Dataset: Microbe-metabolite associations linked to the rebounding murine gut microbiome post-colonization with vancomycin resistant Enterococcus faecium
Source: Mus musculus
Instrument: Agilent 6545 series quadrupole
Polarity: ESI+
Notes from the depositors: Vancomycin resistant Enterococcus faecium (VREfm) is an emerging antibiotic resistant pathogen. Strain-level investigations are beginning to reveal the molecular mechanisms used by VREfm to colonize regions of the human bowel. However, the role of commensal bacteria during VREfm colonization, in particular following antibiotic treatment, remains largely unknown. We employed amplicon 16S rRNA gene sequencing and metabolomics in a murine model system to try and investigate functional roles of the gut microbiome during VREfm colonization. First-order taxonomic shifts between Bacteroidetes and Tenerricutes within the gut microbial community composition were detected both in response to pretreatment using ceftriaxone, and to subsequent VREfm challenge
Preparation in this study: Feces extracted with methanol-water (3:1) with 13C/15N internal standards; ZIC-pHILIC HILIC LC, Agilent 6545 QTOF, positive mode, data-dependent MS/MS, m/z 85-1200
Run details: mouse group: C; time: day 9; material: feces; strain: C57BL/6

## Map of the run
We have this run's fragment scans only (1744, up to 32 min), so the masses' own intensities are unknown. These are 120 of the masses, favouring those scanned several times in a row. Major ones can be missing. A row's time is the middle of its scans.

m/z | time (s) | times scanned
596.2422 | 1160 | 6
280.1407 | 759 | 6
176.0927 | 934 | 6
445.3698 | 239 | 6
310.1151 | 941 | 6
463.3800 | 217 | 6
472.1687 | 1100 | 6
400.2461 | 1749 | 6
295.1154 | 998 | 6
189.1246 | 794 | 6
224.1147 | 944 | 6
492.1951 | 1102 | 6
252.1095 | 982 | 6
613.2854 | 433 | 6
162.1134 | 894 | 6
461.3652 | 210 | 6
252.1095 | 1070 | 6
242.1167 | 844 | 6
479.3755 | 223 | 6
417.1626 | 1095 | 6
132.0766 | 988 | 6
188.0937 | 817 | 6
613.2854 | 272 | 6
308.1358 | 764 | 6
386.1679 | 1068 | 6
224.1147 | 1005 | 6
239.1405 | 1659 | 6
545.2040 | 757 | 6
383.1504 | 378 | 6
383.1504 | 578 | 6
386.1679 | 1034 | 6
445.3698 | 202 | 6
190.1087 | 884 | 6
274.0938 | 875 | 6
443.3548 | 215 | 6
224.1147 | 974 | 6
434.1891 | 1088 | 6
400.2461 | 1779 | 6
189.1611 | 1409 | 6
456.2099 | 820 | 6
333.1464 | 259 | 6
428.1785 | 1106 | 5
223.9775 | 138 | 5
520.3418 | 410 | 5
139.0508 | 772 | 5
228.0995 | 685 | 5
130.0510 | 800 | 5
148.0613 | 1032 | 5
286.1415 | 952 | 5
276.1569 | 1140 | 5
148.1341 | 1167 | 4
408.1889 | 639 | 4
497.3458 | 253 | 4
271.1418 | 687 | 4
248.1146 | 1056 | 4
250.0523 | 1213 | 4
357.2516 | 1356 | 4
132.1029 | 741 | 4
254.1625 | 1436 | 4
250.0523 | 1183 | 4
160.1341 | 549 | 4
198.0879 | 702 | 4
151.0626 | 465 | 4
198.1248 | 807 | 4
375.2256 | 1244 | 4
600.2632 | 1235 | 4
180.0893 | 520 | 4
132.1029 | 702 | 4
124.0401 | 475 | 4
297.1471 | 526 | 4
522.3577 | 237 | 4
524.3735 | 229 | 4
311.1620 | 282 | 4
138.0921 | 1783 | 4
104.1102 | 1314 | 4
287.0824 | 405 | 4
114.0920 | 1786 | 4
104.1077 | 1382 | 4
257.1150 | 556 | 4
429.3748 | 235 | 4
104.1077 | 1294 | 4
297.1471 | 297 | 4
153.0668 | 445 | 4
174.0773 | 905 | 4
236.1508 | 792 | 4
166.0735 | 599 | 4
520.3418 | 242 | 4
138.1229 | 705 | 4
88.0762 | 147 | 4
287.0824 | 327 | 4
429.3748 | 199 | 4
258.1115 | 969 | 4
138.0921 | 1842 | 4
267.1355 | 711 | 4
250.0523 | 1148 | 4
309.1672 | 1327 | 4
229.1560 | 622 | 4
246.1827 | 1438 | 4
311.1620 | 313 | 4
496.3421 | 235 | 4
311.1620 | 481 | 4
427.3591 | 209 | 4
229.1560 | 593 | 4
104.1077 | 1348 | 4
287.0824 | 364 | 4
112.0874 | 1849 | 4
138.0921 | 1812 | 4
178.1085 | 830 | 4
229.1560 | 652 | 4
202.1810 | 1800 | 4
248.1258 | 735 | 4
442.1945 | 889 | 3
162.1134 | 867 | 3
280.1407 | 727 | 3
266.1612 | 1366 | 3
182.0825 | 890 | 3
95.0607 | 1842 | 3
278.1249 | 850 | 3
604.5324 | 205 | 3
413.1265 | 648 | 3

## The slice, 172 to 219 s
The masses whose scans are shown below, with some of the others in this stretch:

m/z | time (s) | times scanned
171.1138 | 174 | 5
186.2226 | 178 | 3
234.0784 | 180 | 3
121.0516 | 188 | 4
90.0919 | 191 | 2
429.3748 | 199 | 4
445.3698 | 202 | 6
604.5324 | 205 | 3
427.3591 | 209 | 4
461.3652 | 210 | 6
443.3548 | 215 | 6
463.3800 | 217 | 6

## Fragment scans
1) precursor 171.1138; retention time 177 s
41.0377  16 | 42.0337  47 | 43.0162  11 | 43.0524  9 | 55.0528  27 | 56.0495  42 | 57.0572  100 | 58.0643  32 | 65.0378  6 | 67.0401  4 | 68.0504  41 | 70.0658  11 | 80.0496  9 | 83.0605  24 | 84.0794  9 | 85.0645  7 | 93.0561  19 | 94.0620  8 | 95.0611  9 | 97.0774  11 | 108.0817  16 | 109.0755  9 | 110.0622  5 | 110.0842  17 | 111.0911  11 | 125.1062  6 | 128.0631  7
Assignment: The ion is C8H15N2O2+.
Assigned peaks:
- 125.1062 C7H13N2+ (loss of CH2O2)
- 111.0911 C6H11N2+ (loss of C2H4O2)
- 109.0755 C6H9N2+ (loss of C2H6O2)
- 95.0611 C5H7N2+ (loss of C3H8O2)
- 93.0561 C6H7N+•
- 83.0605 C4H7N2+ (loss of C4H8O2)
- 80.0496 C5H6N+ (loss of C3H9NO2)
- 70.0658 C4H8N+ (loss of C4H7NO2)
- 65.0378 C5H5+ (loss of C3H10N2O2)
- 58.0643 C3H8N+ (loss of C5H7NO2)
- 56.0495 C3H6N+ (loss of C5H9NO2)
- 42.0337 C2H4N+ (loss of C6H11NO2)
- 41.0377 C3H5+ (loss of C5H10N2O2)

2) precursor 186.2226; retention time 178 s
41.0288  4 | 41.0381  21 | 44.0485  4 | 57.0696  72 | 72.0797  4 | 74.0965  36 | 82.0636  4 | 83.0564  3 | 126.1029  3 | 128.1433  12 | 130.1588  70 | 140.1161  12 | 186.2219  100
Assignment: The ion is C12H28N+. Class: Organonitrogen compounds.
Assigned peaks:
- 186.2219 C12H28N+ precursor
- 130.1588 C8H20N+ (loss of C4H8)
- 128.1433 C8H18N+ (loss of C4H10)
- 74.0965 C4H12N+ (loss of C8H16)
- 72.0797 C4H10N+ (loss of C8H18)
- 57.0696 C4H9+ (loss of C8H19N)
- 44.0485 C2H6N+ (loss of C10H22)
- 41.0381 C3H5+

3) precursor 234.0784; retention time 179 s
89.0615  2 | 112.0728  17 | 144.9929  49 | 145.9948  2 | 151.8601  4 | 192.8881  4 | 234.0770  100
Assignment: C7H17NNaO4S+; most likely C7H17NO4S as [M+Na]+. No structure assigned. Class: Organic sulfonic acids and derivatives. A better scan would help confirm this.
Candidates for C7H17NO4S [M+Na]+, with the chance of each:
- 44% C[N+](C)(CCO)CCCS(=O)(=O)[O-]
- 56% other
Assigned peaks:
- 234.0770 C7H17NNaO4S+ precursor
- 144.9929 C3H6NaO3S+ (loss of C4H11NO)
- 112.0728 C4H11NNaO+ (loss of C3H6O3S)

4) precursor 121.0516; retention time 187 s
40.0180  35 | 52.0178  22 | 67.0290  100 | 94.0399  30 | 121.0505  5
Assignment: Putatively Purine (C5H4N4, [M+H]+): c1ncc2nc[nH]c2n1. (Organoheterocyclic compounds > Imidazopyrimidines).
Assigned peaks:
- 121.0505 C5H5N4+ precursor
- 94.0399 C4H4N3+ (loss of HCN)
- 67.0290 C3H3N2+ (loss of C2H2N2)
- 52.0178 C3H2N+ (loss of C2H3N3)
- 40.0180 C2H2N+ (loss of C3H3N3)

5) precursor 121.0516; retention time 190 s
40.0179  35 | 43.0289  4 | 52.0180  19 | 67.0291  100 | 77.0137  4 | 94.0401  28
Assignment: Purine, C5H4N4, [M+H]+, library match (level 2). SMILES c1ncc2nc[nH]c2n1.
Assigned peaks:
- 94.0401 C4H4N3+ (loss of HCN)
- 67.0291 C3H3N2+ (loss of C2H2N2)
- 52.0180 C3H2N+ (loss of C2H3N3)
- 40.0179 C2H2N+ (loss of C3H3N3)

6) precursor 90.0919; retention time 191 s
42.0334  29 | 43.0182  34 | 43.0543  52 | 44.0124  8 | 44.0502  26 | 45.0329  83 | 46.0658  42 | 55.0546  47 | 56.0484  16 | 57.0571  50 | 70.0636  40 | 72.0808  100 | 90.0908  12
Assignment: The ion is C4H12NO+. Possibly formed in the source.
Assigned peaks:
- 90.0908 C4H12NO+ precursor
- 72.0808 C4H10N+ (loss of H2O)
- 56.0484 C3H6N+
- 55.0546 C4H7+ (loss of H2O + NH3)
- 46.0658 C2H8N+ (loss of C2H4O)
- 45.0329 C2H5O+ (loss of C2H7N)
- 44.0502 C2H6N+ (loss of C2H6O)
- 43.0543 C3H7+ (loss of CH5NO)
- 43.0182 C2H3O+
- 42.0334 C2H4N+

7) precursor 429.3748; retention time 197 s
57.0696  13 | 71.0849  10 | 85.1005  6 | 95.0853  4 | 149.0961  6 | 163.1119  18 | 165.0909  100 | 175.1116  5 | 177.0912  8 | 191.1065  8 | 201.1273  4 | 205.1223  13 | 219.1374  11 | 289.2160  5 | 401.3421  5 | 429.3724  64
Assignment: The ion is C29H49O2+. Class: Prenol lipids.
Assigned peaks:
- 429.3724 C29H49O2+ precursor
- 289.2160 C19H29O2+ (loss of C10H20)
- 219.1374 C14H19O2+
- 205.1223 C13H17O2+
- 201.1273 C14H17O+
- 191.1065 C12H15O2+
- 177.0912 C11H13O2+
- 175.1116 C12H15O+
- 165.0909 C10H13O2+
- 163.1119 C11H15O+
- 149.0961 C10H13O+
- 95.0853 C7H11+
- 85.1005 C6H13+
- 71.0849 C5H11+
- 57.0696 C4H9+

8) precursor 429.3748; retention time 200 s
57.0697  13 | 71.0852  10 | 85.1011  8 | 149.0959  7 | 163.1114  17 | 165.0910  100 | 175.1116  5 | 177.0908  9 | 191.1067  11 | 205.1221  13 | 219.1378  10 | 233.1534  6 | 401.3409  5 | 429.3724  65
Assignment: The ion is C29H49O2+.
Assigned peaks:
- 429.3724 C29H49O2+ precursor
- 401.3409 C27H45O2+ (loss of C2H4)
- 233.1534 C15H21O2+ (loss of C14H28)
- 219.1378 C14H19O2+
- 205.1221 C13H17O2+
- 191.1067 C12H15O2+
- 177.0908 C11H13O2+
- 175.1116 C12H15O+
- 165.0910 C10H13O2+
- 163.1114 C11H15O+
- 149.0959 C10H13O+
- 85.1011 C6H13+
- 71.0852 C5H11+
- 57.0697 C4H9+

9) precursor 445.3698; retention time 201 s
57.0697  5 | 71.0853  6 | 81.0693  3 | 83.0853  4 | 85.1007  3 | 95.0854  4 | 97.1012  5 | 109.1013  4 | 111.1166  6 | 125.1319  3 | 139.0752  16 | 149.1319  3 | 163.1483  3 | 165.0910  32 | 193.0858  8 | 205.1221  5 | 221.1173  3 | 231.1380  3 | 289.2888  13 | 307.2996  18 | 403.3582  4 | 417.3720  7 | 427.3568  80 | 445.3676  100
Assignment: The ion is C29H49O3+.
Assigned peaks:
- 445.3676 C29H49O3+ precursor
- 427.3568 C29H47O2+ (loss of H2O)
- 417.3720 C28H49O2+ (loss of CO)
- 307.2996 C21H39O+ (loss of C8H10O2)
- 289.2888 C21H37+ (loss of C8H12O3)
- 231.1380 C15H19O2+
- 221.1173 C13H17O3+
- 205.1221 C13H17O2+
- 193.0858 C11H13O3+
- 165.0910 C10H13O2+
- 163.1483 C12H19+
- 149.1319 C11H17+
- 139.0752 C8H11O2+
- 125.1319 C9H17+
- 111.1166 C8H15+
- 109.1013 C8H13+
- 97.1012 C7H13+
- 95.0854 C7H11+
- 85.1007 C6H13+
- 83.0853 C6H11+
- 81.0693 C6H9+
- 71.0853 C5H11+
- 57.0697 C4H9+

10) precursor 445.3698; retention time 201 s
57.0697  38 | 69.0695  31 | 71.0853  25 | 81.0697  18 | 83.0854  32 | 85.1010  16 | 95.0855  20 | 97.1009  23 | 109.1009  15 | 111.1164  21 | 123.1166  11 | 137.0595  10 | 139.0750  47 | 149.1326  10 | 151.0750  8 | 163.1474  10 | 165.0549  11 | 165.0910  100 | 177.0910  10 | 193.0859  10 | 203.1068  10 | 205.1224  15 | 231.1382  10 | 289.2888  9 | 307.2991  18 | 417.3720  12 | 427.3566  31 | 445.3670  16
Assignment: The ion is C29H49O3+.
Assigned peaks:
- 445.3670 C29H49O3+ precursor
- 427.3566 C29H47O2+ (loss of H2O)
- 417.3720 C28H49O2+ (loss of CO)
- 307.2991 C21H39O+ (loss of C8H10O2)
- 289.2888 C21H37+ (loss of C8H12O3)
- 231.1382 C15H19O2+
- 205.1224 C13H17O2+
- 203.1068 C13H15O2+
- 193.0859 C11H13O3+
- 177.0910 C11H13O2+
- 165.0910 C10H13O2+
- 165.0549 C9H9O3+
- 163.1474 C12H19+
- 151.0750 C9H11O2+
- 149.1326 C11H17+
- 139.0750 C8H11O2+
- 137.0595 C8H9O2+
- 123.1166 C9H15+
- 111.1164 C8H15+
- 109.1009 C8H13+
- 97.1009 C7H13+
- 95.0855 C7H11+
- 85.1010 C6H13+
- 83.0854 C6H11+
- 81.0697 C6H9+
- 71.0853 C5H11+
- 69.0695 C5H9+
- 57.0697 C4H9+

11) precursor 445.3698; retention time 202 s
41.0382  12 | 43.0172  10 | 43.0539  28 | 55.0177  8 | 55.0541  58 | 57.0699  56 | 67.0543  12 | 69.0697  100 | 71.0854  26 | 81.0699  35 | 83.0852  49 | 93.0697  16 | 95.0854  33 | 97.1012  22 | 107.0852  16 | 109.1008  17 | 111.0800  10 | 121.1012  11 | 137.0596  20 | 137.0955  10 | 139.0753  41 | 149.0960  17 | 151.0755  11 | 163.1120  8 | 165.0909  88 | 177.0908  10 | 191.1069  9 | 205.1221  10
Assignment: The ion is C29H49O3+.
Candidates for C29H48O3 [M+H]+, with the chance of each:
- 6% CC(=CC(=O)c1c(C)c(O)c(C)c(C)c1O)CCCC(C)CCCC(C)CCCC(C)C
- 3% CC(=CCC1=C(C)C(=O)C2(C)OC2(C)C1=O)CCCC(C)CCCC(C)CCCC(C)C
- 3% Cc1c(C)c2c(c(C=O)c1O)CCC(C)(CCCC(C)CCCC(C)CCCC(C)C)O2
- 3% Cc1cc2c(c(C)c1O)C(=O)CC(C)(CCCC(C)CCCC(C)CCCCC(C)C)O2 (in silico)
- 85% other
Assigned peaks:
- 205.1221 C13H17O2+
- 191.1069 C12H15O2+
- 177.0908 C11H13O2+
- 165.0909 C10H13O2+
- 163.1120 C11H15O+
- 151.0755 C9H11O2+
- 149.0960 C10H13O+
- 139.0753 C8H11O2+
- 137.0955 C9H13O+
- 137.0596 C8H9O2+
- 121.1012 C9H13+
- 111.0800 C7H11O+
- 109.1008 C8H13+
- 107.0852 C8H11+
- 97.1012 C7H13+
- 95.0854 C7H11+
- 93.0697 C7H9+
- 83.0852 C6H11+
- 81.0699 C6H9+
- 71.0854 C5H11+
- 69.0697 C5H9+
- 67.0543 C5H7+
- 57.0699 C4H9+
- 55.0541 C4H7+
- 55.0177 C3H3O+
- 43.0539 C3H7+
- 43.0172 C2H3O+
- 41.0382 C3H5+

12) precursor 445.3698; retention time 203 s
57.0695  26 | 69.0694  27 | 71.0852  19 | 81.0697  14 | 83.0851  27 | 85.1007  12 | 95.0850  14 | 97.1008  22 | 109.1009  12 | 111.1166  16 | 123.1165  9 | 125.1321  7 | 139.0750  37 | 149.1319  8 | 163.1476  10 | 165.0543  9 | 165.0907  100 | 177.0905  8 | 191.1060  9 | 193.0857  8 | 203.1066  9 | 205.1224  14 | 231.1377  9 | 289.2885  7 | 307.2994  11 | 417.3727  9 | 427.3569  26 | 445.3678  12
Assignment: The ion is C29H49O3+.
Assigned peaks:
- 445.3678 C29H49O3+ precursor
- 427.3569 C29H47O2+ (loss of H2O)
- 417.3727 C28H49O2+ (loss of CO)
- 307.2994 C21H39O+ (loss of C8H10O2)
- 289.2885 C21H37+ (loss of C8H12O3)
- 231.1377 C15H19O2+
- 205.1224 C13H17O2+
- 203.1066 C13H15O2+
- 193.0857 C11H13O3+
- 191.1060 C12H15O2+
- 177.0905 C11H13O2+
- 165.0907 C10H13O2+
- 165.0543 C9H9O3+
- 163.1476 C12H19+
- 149.1319 C11H17+
- 139.0750 C8H11O2+
- 125.1321 C9H17+
- 123.1165 C9H15+
- 111.1166 C8H15+
- 109.1009 C8H13+
- 97.1008 C7H13+
- 95.0850 C7H11+
- 85.1007 C6H13+
- 83.0851 C6H11+
- 81.0697 C6H9+
- 71.0852 C5H11+
- 69.0694 C5H9+
- 57.0695 C4H9+

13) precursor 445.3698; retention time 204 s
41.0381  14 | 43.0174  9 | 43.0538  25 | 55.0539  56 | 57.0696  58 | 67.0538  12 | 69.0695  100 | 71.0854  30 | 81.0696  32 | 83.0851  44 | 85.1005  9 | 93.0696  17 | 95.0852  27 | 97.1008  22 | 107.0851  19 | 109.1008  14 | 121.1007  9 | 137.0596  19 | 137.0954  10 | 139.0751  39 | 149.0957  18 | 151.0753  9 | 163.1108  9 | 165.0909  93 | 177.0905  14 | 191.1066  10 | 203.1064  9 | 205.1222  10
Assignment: The ion is C29H49O3+.
Assigned peaks:
- 205.1222 C13H17O2+
- 203.1064 C13H15O2+
- 191.1066 C12H15O2+
- 177.0905 C11H13O2+
- 165.0909 C10H13O2+
- 163.1108 C11H15O+
- 151.0753 C9H11O2+
- 149.0957 C10H13O+
- 139.0751 C8H11O2+
- 137.0954 C9H13O+
- 137.0596 C8H9O2+
- 121.1007 C9H13+
- 109.1008 C8H13+
- 107.0851 C8H11+
- 97.1008 C7H13+
- 95.0852 C7H11+
- 93.0696 C7H9+
- 85.1005 C6H13+
- 83.0851 C6H11+
- 81.0696 C6H9+
- 71.0854 C5H11+
- 69.0695 C5H9+
- 67.0538 C5H7+
- 57.0696 C4H9+
- 55.0539 C4H7+
- 43.0538 C3H7+
- 43.0174 C2H3O+
- 41.0381 C3H5+

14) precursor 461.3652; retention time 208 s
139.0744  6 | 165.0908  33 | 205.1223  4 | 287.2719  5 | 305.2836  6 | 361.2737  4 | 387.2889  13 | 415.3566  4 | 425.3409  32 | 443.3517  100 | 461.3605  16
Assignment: The ion is C29H49O4+.
Assigned peaks:
- 461.3605 C29H49O4+ precursor
- 443.3517 C29H47O3+ (loss of H2O)
- 425.3409 C29H45O2+ (loss of 2 H2O)
- 415.3566 C28H47O2+ (loss of CH2O2)
- 387.2889 C25H39O3+ (loss of C4H10O)
- 361.2737 C23H37O3+ (loss of C6H12O)
- 305.2836 C21H37O+ (loss of C8H12O3)
- 287.2719 C21H35+ (loss of C8H14O4)
- 205.1223 C13H17O2+
- 165.0908 C10H13O2+
- 139.0744 C8H11O2+

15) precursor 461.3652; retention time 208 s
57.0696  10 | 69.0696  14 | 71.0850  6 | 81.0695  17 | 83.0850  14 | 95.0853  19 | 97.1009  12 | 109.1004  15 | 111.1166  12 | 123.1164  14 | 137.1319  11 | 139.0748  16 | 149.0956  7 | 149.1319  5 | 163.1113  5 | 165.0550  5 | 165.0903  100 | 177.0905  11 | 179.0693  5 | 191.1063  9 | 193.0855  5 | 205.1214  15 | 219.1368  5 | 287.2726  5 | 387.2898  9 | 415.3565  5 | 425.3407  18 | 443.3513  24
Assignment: The ion is C29H49O4+. Class: Prenol lipids.
Assigned peaks:
- 443.3513 C29H47O3+ (loss of H2O)
- 425.3407 C29H45O2+ (loss of 2 H2O)
- 415.3565 C28H47O2+ (loss of CH2O2)
- 387.2898 C25H39O3+ (loss of C4H10O)
- 287.2726 C21H35+ (loss of C8H14O4)
- 219.1368 C14H19O2+
- 205.1214 C13H17O2+
- 193.0855 C11H13O3+
- 191.1063 C12H15O2+
- 179.0693 C10H11O3+
- 177.0905 C11H13O2+
- 165.0903 C10H13O2+
- 165.0550 C9H9O3+
- 163.1113 C11H15O+
- 149.1319 C11H17+
- 149.0956 C10H13O+
- 139.0748 C8H11O2+
- 137.1319 C10H17+
- 123.1164 C9H15+
- 111.1166 C8H15+
- 109.1004 C8H13+
- 97.1009 C7H13+
- 95.0853 C7H11+
- 83.0850 C6H11+
- 81.0695 C6H9+
- 71.0850 C5H11+
- 69.0696 C5H9+
- 57.0696 C4H9+

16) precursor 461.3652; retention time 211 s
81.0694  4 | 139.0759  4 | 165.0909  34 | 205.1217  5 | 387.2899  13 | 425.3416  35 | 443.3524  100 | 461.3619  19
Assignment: The ion is C29H49O4+.
Assigned peaks:
- 461.3619 C29H49O4+ precursor
- 443.3524 C29H47O3+ (loss of H2O)
- 425.3416 C29H45O2+ (loss of 2 H2O)
- 387.2899 C25H39O3+ (loss of C4H10O)
- 205.1217 C13H17O2+
- 165.0909 C10H13O2+
- 139.0759 C8H11O2+
- 81.0694 C6H9+

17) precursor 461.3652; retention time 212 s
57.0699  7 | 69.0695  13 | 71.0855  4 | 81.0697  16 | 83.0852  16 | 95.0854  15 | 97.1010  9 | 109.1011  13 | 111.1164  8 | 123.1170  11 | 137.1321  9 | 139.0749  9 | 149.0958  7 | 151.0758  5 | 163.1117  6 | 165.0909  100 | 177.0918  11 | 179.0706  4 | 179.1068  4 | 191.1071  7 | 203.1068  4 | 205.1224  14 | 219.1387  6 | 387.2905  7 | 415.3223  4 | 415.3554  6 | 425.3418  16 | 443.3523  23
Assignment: The ion is C29H49O4+. Class: Prenol lipids.
Assigned peaks:
- 443.3523 C29H47O3+ (loss of H2O)
- 425.3418 C29H45O2+ (loss of 2 H2O)
- 415.3554 C28H47O2+ (loss of CH2O2)
- 205.1224 C13H17O2+
- 203.1068 C13H15O2+
- 191.1071 C12H15O2+
- 179.1068 C11H15O2+
- 179.0706 C10H11O3+
- 165.0909 C10H13O2+
- 163.1117 C11H15O+
- 151.0758 C9H11O2+
- 149.0958 C10H13O+
- 139.0749 C8H11O2+
- 137.1321 C10H17+
- 123.1170 C9H15+
- 111.1164 C8H15+
- 109.1011 C8H13+
- 97.1010 C7H13+
- 95.0854 C7H11+
- 83.0852 C6H11+
- 81.0697 C6H9+
- 71.0855 C5H11+
- 69.0695 C5H9+
- 57.0699 C4H9+

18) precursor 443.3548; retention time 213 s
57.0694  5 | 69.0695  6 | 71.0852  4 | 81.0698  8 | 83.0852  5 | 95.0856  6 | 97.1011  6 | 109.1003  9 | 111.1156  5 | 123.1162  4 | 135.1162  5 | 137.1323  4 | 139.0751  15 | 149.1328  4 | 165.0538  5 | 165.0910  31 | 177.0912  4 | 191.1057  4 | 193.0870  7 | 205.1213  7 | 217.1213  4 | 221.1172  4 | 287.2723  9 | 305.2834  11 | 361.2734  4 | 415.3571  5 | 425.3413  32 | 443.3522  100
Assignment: The ion is C29H47O3+.
Assigned peaks:
- 443.3522 C29H47O3+ precursor
- 425.3413 C29H45O2+ (loss of H2O)
- 415.3571 C28H47O2+ (loss of CO)
- 361.2734 C23H37O3+ (loss of C6H10)
- 305.2834 C21H37O+ (loss of C8H10O2)
- 287.2723 C21H35+ (loss of C8H12O3)
- 221.1172 C13H17O3+
- 217.1213 C14H17O2+
- 205.1213 C13H17O2+
- 191.1057 C12H15O2+
- 177.0912 C11H13O2+
- 165.0910 C10H13O2+
- 165.0538 C9H9O3+
- 149.1328 C11H17+
- 139.0751 C8H11O2+
- 137.1323 C10H17+
- 135.1162 C10H15+
- 123.1162 C9H15+
- 111.1156 C8H15+
- 109.1003 C8H13+
- 97.1011 C7H13+
- 95.0856 C7H11+
- 83.0852 C6H11+
- 81.0698 C6H9+
- 71.0852 C5H11+
- 69.0695 C5H9+
- 57.0694 C4H9+

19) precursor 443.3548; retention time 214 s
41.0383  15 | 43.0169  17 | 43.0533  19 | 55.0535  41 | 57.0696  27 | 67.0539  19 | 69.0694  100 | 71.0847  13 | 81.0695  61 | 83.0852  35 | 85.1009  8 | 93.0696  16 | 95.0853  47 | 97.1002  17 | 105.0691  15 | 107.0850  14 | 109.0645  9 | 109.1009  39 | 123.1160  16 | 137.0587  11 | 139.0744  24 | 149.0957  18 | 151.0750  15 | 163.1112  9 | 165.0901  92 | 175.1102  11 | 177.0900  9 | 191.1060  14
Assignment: The ion is C29H47O3+. Class: Prenol lipids.
Assigned peaks:
- 191.1060 C12H15O2+
- 177.0900 C11H13O2+
- 165.0901 C10H13O2+
- 163.1112 C11H15O+
- 151.0750 C9H11O2+
- 149.0957 C10H13O+
- 139.0744 C8H11O2+
- 137.0587 C8H9O2+
- 123.1160 C9H15+
- 109.1009 C8H13+
- 109.0645 C7H9O+
- 107.0850 C8H11+
- 105.0691 C8H9+
- 97.1002 C7H13+
- 95.0853 C7H11+
- 93.0696 C7H9+
- 85.1009 C6H13+
- 83.0852 C6H11+
- 81.0695 C6H9+
- 71.0847 C5H11+
- 69.0694 C5H9+
- 67.0539 C5H7+
- 57.0696 C4H9+
- 55.0535 C4H7+
- 43.0533 C3H7+
- 43.0169 C2H3O+
- 41.0383 C3H5+

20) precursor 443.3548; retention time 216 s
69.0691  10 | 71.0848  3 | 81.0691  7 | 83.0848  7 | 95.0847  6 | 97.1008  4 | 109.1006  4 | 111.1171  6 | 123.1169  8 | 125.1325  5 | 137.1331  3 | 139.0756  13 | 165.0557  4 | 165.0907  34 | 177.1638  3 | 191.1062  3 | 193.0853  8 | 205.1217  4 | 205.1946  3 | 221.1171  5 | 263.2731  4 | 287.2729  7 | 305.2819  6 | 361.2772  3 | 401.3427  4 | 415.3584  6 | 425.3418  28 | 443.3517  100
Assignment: The ion is C29H47O3+.
Assigned peaks:
- 443.3517 C29H47O3+ precursor
- 425.3418 C29H45O2+ (loss of H2O)
- 305.2819 C21H37O+ (loss of C8H10O2)
- 287.2729 C21H35+ (loss of C8H12O3)
- 263.2731 C19H35+ (loss of C10H12O3)
- 221.1171 C13H17O3+
- 205.1946 C15H25+
- 205.1217 C13H17O2+
- 193.0853 C11H13O3+
- 191.1062 C12H15O2+
- 177.1638 C13H21+
- 165.0907 C10H13O2+
- 139.0756 C8H11O2+
- 137.1331 C10H17+
- 125.1325 C9H17+
- 123.1169 C9H15+
- 111.1171 C8H15+
- 109.1006 C8H13+
- 97.1008 C7H13+
- 95.0847 C7H11+
- 83.0848 C6H11+
- 81.0691 C6H9+
- 71.0848 C5H11+
- 69.0691 C5H9+

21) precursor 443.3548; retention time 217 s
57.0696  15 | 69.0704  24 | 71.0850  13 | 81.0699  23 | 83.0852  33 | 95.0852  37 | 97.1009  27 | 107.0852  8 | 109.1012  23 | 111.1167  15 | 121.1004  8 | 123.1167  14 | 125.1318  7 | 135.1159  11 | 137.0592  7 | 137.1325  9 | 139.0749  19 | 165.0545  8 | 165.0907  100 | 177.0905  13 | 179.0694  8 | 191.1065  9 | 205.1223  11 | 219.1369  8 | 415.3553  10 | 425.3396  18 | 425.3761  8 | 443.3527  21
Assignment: The ion is C29H47O3+.
Assigned peaks:
- 443.3527 C29H47O3+ precursor
- 425.3396 C29H45O2+ (loss of H2O)
- 415.3553 C28H47O2+ (loss of CO)
- 219.1369 C14H19O2+
- 205.1223 C13H17O2+
- 191.1065 C12H15O2+
- 179.0694 C10H11O3+
- 177.0905 C11H13O2+
- 165.0907 C10H13O2+
- 165.0545 C9H9O3+
- 139.0749 C8H11O2+
- 137.1325 C10H17+
- 137.0592 C8H9O2+
- 135.1159 C10H15+
- 125.1318 C9H17+
- 123.1167 C9H15+
- 121.1004 C9H13+
- 111.1167 C8H15+
- 109.1012 C8H13+
- 107.0852 C8H11+
- 97.1009 C7H13+
- 95.0852 C7H11+
- 83.0852 C6H11+
- 81.0699 C6H9+
- 71.0850 C5H11+
- 69.0704 C5H9+
- 57.0696 C4H9+

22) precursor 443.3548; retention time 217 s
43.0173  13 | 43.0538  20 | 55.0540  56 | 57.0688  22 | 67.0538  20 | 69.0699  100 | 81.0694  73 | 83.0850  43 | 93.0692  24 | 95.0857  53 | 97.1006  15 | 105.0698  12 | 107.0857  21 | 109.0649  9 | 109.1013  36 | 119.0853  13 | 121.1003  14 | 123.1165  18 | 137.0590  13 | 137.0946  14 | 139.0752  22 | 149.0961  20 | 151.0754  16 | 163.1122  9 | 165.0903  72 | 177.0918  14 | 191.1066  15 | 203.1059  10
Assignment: The ion is C29H47O3+.
Assigned peaks:
- 203.1059 C13H15O2+
- 191.1066 C12H15O2+
- 165.0903 C10H13O2+
- 163.1122 C11H15O+
- 151.0754 C9H11O2+
- 149.0961 C10H13O+
- 139.0752 C8H11O2+
- 137.0590 C8H9O2+
- 123.1165 C9H15+
- 121.1003 C9H13+
- 119.0853 C9H11+
- 109.1013 C8H13+
- 109.0649 C7H9O+
- 107.0857 C8H11+
- 105.0698 C8H9+
- 97.1006 C7H13+
- 95.0857 C7H11+
- 93.0692 C7H9+
- 83.0850 C6H11+
- 81.0694 C6H9+
- 69.0699 C5H9+
- 67.0538 C5H7+
- 57.0688 C4H9+
- 55.0540 C4H7+
- 43.0538 C3H7+
- 43.0173 C2H3O+

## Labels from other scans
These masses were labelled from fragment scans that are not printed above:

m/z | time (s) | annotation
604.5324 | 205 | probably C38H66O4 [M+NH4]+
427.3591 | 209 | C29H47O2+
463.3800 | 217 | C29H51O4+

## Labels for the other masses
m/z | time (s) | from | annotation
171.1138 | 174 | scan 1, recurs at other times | C8H15N2O2+ (perhaps background, or a peak's tail)
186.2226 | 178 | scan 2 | C12H28N+
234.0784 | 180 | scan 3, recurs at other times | probably C7H17NO4S [M+Na]+ (perhaps background, or a peak's tail)
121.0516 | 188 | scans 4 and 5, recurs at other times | putatively Purine, C5H4N4 [M+H]+ (perhaps background, or a peak's tail)
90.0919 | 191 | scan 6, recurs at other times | C4H12NO+ (perhaps background, or a peak's tail)
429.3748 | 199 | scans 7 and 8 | C29H49O2+
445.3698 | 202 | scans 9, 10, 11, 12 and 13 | C29H49O3+
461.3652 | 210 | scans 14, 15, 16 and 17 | C29H49O4+
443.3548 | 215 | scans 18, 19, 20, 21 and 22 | C29H47O3+